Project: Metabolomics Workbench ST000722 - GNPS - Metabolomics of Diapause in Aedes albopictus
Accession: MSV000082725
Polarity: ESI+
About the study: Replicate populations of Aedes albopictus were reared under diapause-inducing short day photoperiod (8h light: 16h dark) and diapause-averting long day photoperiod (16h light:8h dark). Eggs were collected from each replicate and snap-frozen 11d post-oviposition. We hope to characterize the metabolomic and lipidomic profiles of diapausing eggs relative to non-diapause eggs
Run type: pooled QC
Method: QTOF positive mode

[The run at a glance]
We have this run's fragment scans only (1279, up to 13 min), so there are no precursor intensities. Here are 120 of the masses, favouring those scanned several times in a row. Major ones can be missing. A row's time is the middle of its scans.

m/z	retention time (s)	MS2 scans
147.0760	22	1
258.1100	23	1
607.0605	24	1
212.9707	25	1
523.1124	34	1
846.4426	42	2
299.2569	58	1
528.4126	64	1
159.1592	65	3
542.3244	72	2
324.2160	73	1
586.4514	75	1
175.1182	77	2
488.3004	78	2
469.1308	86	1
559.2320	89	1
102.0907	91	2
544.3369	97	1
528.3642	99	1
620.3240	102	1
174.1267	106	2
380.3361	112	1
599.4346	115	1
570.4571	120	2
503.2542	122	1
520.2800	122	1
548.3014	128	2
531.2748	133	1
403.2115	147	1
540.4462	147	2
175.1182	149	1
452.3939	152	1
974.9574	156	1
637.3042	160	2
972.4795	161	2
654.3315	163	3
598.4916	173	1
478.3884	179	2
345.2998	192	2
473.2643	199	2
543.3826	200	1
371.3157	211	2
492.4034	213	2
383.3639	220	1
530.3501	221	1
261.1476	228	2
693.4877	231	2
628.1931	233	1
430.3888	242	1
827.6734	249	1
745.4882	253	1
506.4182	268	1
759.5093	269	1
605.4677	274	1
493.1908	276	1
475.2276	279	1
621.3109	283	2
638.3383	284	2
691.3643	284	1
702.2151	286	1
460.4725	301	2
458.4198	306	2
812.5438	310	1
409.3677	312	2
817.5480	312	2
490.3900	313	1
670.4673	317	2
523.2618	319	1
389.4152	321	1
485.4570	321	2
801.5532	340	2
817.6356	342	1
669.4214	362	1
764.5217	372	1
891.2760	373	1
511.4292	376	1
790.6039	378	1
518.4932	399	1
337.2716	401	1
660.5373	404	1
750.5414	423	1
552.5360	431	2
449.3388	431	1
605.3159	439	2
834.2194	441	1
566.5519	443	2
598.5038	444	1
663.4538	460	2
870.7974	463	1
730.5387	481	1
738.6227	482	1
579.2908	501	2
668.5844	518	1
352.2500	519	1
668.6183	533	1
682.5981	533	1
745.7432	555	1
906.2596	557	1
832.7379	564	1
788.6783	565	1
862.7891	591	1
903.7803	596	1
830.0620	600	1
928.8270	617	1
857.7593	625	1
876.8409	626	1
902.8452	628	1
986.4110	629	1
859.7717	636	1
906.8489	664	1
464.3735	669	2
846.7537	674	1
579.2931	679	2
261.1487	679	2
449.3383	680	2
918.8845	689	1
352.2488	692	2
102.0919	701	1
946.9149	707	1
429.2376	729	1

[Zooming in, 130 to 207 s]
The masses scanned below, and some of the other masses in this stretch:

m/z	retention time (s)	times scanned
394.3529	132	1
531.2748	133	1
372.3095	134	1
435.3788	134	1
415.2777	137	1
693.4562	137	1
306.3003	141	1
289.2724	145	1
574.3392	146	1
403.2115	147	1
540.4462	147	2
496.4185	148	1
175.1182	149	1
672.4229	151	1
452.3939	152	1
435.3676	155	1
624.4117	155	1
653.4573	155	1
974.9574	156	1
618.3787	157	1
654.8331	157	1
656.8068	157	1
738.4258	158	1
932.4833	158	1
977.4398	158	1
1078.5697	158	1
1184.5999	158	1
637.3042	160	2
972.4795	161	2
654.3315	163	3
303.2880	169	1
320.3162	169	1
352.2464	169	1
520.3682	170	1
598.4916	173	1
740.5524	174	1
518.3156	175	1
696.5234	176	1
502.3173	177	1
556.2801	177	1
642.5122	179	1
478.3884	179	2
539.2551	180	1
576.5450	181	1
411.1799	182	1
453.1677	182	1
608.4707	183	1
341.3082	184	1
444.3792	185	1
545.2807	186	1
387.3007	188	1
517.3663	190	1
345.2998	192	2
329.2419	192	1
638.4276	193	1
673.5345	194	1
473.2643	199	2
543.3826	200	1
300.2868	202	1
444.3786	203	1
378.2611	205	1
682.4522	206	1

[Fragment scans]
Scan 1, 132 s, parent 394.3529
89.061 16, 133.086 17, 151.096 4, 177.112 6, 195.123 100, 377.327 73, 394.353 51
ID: Likely formula C21H44O5 ([M+NH4]+, ion C21H48NO5+). Likely class: Organooxygen compounds.
Possible structures for C21H44O5 [M+NH4]+ (probability):
- 2-[2-[2-(2-tridecoxyethoxy)ethoxy]ethoxy]ethanol, CCCCCCCCCCCCCOCCOCCOCCOCCO (0.26)
- 2-[2-[2-[2-(11-methyldodecoxy)ethoxy]ethoxy]ethoxy]ethanol, CC(C)CCCCCCCCCCOCCOCCOCCOCCO (0.03)
- other (0.71)
Assigned peaks:
- m/z 394.353 C21H48NO5+ (precursor)
- m/z 377.327 C21H45O5+ loss of NH3
- m/z 195.123 C8H19O5+ loss of C13H29N

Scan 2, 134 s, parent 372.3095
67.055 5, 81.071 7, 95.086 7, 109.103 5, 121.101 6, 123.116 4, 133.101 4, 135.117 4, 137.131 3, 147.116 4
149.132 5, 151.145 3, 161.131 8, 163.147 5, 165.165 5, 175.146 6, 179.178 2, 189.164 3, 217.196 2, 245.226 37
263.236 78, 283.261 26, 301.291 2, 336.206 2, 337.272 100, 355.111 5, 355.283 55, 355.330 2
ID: Composition C21H42NO4+; not identified further. Likely class: Fatty Acyls.
Assigned peaks:
- m/z 355.283 C21H39O4+ loss of NH3
- m/z 337.272 C21H37O3+ loss of H2O + NH3
- m/z 283.261 C18H35O2+ loss of C3H7NO2
- m/z 263.236 C18H31O+
- m/z 245.226 C18H29+
- m/z 163.147 C12H19+
- m/z 149.132 C11H17+
- m/z 147.116 C11H15+
- m/z 135.117 C10H15+
- m/z 133.101 C10H13+
- m/z 123.116 C9H15+
- m/z 121.101 C9H13+
- m/z 95.086 C7H11+
- m/z 81.071 C6H9+
- m/z 67.055 C5H7+

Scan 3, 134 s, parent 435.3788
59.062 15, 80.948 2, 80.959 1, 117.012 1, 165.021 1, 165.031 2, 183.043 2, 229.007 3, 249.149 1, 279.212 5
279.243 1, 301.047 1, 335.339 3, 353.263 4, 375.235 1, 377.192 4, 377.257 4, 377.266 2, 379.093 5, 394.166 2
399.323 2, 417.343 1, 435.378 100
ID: Composition C23H51N2O5+; not identified further. Another ion of the same compound would help confirm this.

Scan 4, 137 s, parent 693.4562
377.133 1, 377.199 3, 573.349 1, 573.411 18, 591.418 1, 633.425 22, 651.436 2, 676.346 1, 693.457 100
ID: Best ion formula, uncertain: C34H70KO11+. Another ion of the same compound would help confirm this.

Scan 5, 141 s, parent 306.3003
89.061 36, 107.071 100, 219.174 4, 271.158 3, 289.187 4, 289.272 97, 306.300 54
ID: Likely formula C17H36O3 ([M+NH4]+, ion C17H40NO3+). Likely class: Organooxygen compounds.
Possible structures for C17H36O3 [M+NH4]+ (probability):
- 2-(2-tridecoxyethoxy)ethanol, CCCCCCCCCCCCCOCCOCCO (0.44)
- 2-[2-(11-methyldodecoxy)ethoxy]ethanol, CC(C)CCCCCCCCCCOCCOCCO (0.03)
- other (0.53)
Assigned peaks:
- m/z 306.300 C17H40NO3+ (precursor)
- m/z 289.272 C17H37O3+ loss of NH3
- m/z 107.071 C4H11O3+ loss of C13H29N

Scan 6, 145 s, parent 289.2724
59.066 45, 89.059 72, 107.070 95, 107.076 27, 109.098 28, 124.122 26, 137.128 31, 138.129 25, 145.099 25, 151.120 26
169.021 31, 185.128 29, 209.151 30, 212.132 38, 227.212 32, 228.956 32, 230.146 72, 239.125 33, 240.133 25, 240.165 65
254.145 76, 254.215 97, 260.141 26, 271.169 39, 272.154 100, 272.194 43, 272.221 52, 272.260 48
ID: Appears at about the same time as scan 5, and together they fit one molecule, C17H36O3, as [M+NH4]+ there and [M+H]+ here. Without that clue: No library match. No formula scored well. Fragments with one fitting formula: 107.070 C4H11O3+, 89.059 C4H9O2+.

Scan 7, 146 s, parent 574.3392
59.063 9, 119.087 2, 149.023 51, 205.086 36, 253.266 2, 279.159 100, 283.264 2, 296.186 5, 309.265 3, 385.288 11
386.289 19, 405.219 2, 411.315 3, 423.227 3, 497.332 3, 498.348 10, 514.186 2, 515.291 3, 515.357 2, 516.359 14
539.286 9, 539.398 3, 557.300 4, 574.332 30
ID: Best ion formula, uncertain: C32H48NO8+. Another ion of the same compound would help confirm this.
Assigned peaks:
- m/z 574.332 C32H48NO8+ (precursor)
- m/z 386.289 C21H40NO5+ loss of C11H8O3
- m/z 385.288 C29H37+
- m/z 296.186 C16H26NO4+
- m/z 279.159 C16H23O4+
- m/z 205.086 C12H13O3+
- m/z 149.023 C8H5O3+

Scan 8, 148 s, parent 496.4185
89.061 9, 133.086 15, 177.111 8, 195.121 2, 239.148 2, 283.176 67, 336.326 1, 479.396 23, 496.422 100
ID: Likely formula C26H54O7 ([M+NH4]+, ion C26H58NO7+). Likely class: Organooxygen compounds.
Assigned peaks:
- m/z 496.422 C26H58NO7+ (precursor)
- m/z 479.396 C26H55O7+ loss of NH3
- m/z 283.176 C12H27O7+

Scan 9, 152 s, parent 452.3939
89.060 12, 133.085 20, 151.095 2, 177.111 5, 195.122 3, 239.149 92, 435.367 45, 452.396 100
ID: Likely formula C24H50O6 ([M+NH4]+, ion C24H54NO6+). Likely class: Organooxygen compounds.
Possible structures for C24H50O6 [M+NH4]+ (probability):
- CCCCCCCCCCCCCCOCCOCCOCCOCCOCCO (0.43)
- CCCCCCCCCCCCC(C)OCCOCCOCCOCCOCCO (in silico) (0.05)
- other (0.52)
Assigned peaks:
- m/z 452.396 C24H54NO6+ (precursor)
- m/z 435.367 C24H51O6+ loss of NH3
- m/z 239.149 C10H23O6+

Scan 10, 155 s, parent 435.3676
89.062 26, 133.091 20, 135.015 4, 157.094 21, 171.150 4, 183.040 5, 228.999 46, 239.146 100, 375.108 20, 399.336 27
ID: Appears at about the same time as scan 9, and the two masses fit one molecule, C24H50O6, as [M+NH4]+ there and [M+H]+ here. The ion is then C24H51O6+.

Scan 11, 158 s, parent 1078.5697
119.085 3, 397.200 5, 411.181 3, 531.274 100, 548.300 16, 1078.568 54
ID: Best ion formula, uncertain: C66H80NO12+. Another ion of the same compound would help confirm this. Much of the strong signal is not assigned to this ion.

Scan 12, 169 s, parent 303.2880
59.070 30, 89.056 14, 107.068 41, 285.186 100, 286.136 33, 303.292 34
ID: Best ion formula, uncertain: C18H39O3+. Another ion of the same compound would help confirm this.

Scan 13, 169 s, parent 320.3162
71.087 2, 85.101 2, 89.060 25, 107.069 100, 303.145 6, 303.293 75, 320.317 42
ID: Tentatively 2-(2-tetradecoxyethoxy)ethanol, CCCCCCCCCCCCCCOCCOCCO or a related isomer (C18H38O3, [M+NH4]+).
Assigned peaks:
- m/z 320.317 C18H42NO3+ (precursor)
- m/z 107.069 C4H11O3+

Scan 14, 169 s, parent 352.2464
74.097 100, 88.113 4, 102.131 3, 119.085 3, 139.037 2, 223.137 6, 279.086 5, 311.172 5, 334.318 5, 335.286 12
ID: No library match. Tentative formulas, best first: C20H34NO4+, score 0.30. Fragments with one fitting formula: 74.097 C4H12N+.

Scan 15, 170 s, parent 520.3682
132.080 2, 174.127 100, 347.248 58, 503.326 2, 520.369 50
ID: Composition C36H46N3+; not identified further.
Assigned peaks:
- m/z 520.369 C36H46N3+ (precursor)
- m/z 347.248 C24H31N2+ loss of C12H15N
- m/z 174.127 C12H16N+

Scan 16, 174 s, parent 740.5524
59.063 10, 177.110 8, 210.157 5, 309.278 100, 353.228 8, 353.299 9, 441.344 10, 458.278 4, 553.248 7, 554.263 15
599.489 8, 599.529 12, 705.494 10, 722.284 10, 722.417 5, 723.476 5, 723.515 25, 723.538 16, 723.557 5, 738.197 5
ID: Best ion formula, uncertain: C38H78NO12+.
Assigned peaks:
- m/z 599.489 C35H67O7+
- m/z 353.228 C27H29+
- m/z 309.278 C20H37O2+

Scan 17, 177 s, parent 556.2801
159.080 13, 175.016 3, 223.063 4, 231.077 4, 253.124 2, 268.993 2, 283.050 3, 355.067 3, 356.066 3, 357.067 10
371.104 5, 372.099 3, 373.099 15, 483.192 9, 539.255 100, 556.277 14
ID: Formula C24H43N3O10 ([M+Na]+), rings plus double bonds: 5. No structure assigned.
Assigned peaks:
- m/z 556.277 C24H43N3NaO10+ (precursor)
- m/z 539.255 C24H40N2NaO10+ loss of NH3
- m/z 483.192 C20H32N2NaO10+ loss of C4H11N
- m/z 371.104 C13H20N2NaO9+ loss of C11H23NO
- m/z 159.080 C11H11O+

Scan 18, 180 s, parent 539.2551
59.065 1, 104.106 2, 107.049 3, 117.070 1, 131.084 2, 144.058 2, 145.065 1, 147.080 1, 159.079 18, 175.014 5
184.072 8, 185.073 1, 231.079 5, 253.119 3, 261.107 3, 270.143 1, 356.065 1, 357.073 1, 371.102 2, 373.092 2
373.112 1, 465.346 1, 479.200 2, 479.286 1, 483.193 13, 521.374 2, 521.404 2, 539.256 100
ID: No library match. No formula scored well. Mass differences fit C4H8 to 483.193. Fragments with one fitting formula: 117.070 C9H9+, 104.106 C5H14NO+.

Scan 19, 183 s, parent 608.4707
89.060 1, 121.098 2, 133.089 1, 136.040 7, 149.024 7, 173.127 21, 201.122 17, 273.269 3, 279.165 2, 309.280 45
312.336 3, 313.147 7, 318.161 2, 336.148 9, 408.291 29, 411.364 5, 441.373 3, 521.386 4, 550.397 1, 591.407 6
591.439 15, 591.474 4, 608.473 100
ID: Best ion formula, uncertain: C32H66NO9+. A better scan would help confirm this.

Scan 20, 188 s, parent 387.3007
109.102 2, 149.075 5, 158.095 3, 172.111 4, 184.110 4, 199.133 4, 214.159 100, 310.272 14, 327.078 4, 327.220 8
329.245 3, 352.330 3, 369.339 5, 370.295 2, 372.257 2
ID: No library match. Tentative formulas, best first: C24H39N2O2+, score 0.48.

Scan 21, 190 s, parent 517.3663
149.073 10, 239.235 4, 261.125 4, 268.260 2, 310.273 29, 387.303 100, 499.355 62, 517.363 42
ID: Likely formula C27H52N2O5S ([M+H]+, ion C27H53N2O5S+). Likely class: Fatty Acyls.
Possible structures for C27H52N2O5S [M+H]+ (probability):
- CCCCCCCCCCCCCCCC(=O)SCCNC(=O)CCNC(=O)C(O)C(C)(C)CO (in silico) (0.17)
- other (0.83)
Assigned peaks:
- m/z 517.363 C27H53N2O5S+ (precursor)
- m/z 499.355 C27H51N2O4S+ loss of H2O
- m/z 387.303 C21H43N2O2S+ loss of C6H10O3
- m/z 310.273 C19H36NO2+
- m/z 149.073 C5H13N2OS+

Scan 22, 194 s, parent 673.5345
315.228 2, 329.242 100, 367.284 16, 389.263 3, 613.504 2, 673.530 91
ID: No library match. Tentative formulas, best first: C37H73N2O8+, score 0.12.

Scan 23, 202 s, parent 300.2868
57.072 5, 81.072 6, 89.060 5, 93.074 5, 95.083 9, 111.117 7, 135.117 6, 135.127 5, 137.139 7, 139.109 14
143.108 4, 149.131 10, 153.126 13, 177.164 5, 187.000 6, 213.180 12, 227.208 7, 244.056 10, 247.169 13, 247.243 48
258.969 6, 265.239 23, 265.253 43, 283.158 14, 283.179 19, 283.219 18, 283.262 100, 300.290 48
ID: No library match. No formula scored well. Fragments with one fitting formula: 89.060 C4H9O2+.

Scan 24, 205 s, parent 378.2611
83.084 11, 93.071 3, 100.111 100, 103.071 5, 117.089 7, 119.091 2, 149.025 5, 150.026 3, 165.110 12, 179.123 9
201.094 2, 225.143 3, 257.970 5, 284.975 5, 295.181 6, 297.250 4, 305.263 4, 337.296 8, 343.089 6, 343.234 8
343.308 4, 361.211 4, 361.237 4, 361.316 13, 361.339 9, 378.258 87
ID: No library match. No formula scored well. Fragments with one fitting formula: 100.111 C6H14N+, 83.084 C6H11+.

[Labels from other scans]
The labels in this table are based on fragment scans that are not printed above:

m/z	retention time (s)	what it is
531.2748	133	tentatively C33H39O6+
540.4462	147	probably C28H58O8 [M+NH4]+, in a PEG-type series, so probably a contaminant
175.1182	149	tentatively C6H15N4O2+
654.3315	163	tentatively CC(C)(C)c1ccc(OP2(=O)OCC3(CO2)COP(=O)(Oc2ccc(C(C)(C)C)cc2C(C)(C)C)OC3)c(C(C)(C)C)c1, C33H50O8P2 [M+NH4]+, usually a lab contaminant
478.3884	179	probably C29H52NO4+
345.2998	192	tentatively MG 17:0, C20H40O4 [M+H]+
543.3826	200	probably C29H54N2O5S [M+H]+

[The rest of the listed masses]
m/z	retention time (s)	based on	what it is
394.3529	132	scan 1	probably C21H44O5 [M+NH4]+, in a PEG-type series, so probably a contaminant
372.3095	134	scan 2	C21H42NO4+
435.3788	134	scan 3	probably C23H51N2O5+
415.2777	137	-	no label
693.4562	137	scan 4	tentatively C34H70KO11+
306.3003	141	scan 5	probably C17H36O3 [M+NH4]+, in a PEG-type series, so probably a contaminant
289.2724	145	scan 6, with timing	probably [M+H]+ of the molecule that gives 306.3003 (C17H36O3), in a PEG-type series, so probably a contaminant
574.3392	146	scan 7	tentatively C32H48NO8+
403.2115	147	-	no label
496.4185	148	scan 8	probably C26H54O7 [M+NH4]+, in a PEG-type series, so probably a contaminant
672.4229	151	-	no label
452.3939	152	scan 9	probably C24H50O6 [M+NH4]+, in a PEG-type series, so probably a contaminant
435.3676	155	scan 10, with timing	probably [M+H]+ of the molecule that gives 452.3939 (C24H50O6), in a PEG-type series, so probably a contaminant
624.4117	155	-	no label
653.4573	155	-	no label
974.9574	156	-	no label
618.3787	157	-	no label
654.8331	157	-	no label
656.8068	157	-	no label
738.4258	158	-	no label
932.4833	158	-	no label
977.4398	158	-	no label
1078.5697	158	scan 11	tentatively C66H80NO12+ (the spectrum may be mixed)
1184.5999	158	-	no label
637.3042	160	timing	probably [M+H]+ of the molecule that gives 654.3315 (C33H50O8P2), usually a lab contaminant
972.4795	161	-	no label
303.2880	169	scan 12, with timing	probably [M+H]+ of the molecule that gives 320.3162 (tentatively 2-(2-tetradecoxyethoxy)ethanol or an isomer), usually a lab contaminant
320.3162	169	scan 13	tentatively 2-(2-tetradecoxyethoxy)ethanol or an isomer, C18H38O3 [M+NH4]+, usually a lab contaminant
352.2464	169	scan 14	no label
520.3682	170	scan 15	C36H46N3+
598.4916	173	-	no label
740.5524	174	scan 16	tentatively C38H78NO12+
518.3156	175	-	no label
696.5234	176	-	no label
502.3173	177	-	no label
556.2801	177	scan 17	probably C24H43N3O10 [M+Na]+
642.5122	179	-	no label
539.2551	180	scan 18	no label
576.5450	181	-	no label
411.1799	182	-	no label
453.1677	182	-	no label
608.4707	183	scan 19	tentatively C32H66NO9+
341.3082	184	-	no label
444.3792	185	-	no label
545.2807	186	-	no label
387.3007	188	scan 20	no label
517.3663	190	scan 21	probably C27H52N2O5S [M+H]+
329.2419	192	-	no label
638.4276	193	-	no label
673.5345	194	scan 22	no label
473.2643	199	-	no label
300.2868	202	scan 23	no label
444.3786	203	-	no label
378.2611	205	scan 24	no label
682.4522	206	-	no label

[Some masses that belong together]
- At 141 s, 2 masses probably come from one molecule, C17H36O3, in a PEG-type series, so probably a contaminant: 306.3003 [M+NH4]+ and 289.2724 [M+H]+.
- At 152 s, 2 masses probably come from one molecule, C24H50O6, in a PEG-type series, so probably a contaminant: 452.3939 [M+NH4]+ and 435.3676 [M+H]+.
- At 163 s, 2 masses probably come from one molecule, tentatively CC(C)(C)c1ccc(OP2(=O)OCC3(CO2)COP(=O)(Oc2ccc(C(C)(C)C)cc2C(C)(C)C)OC3)c(C(C)(C)C)c1 (C33H50O8P2), usually a lab contaminant: 654.3315 [M+NH4]+ and 637.3042 [M+H]+.
- At 169 s, 2 masses probably come from one molecule, tentatively 2-(2-tetradecoxyethoxy)ethanol or an isomer (C18H38O3), usually a lab contaminant: 320.3162 [M+NH4]+ and 303.2880 [M+H]+.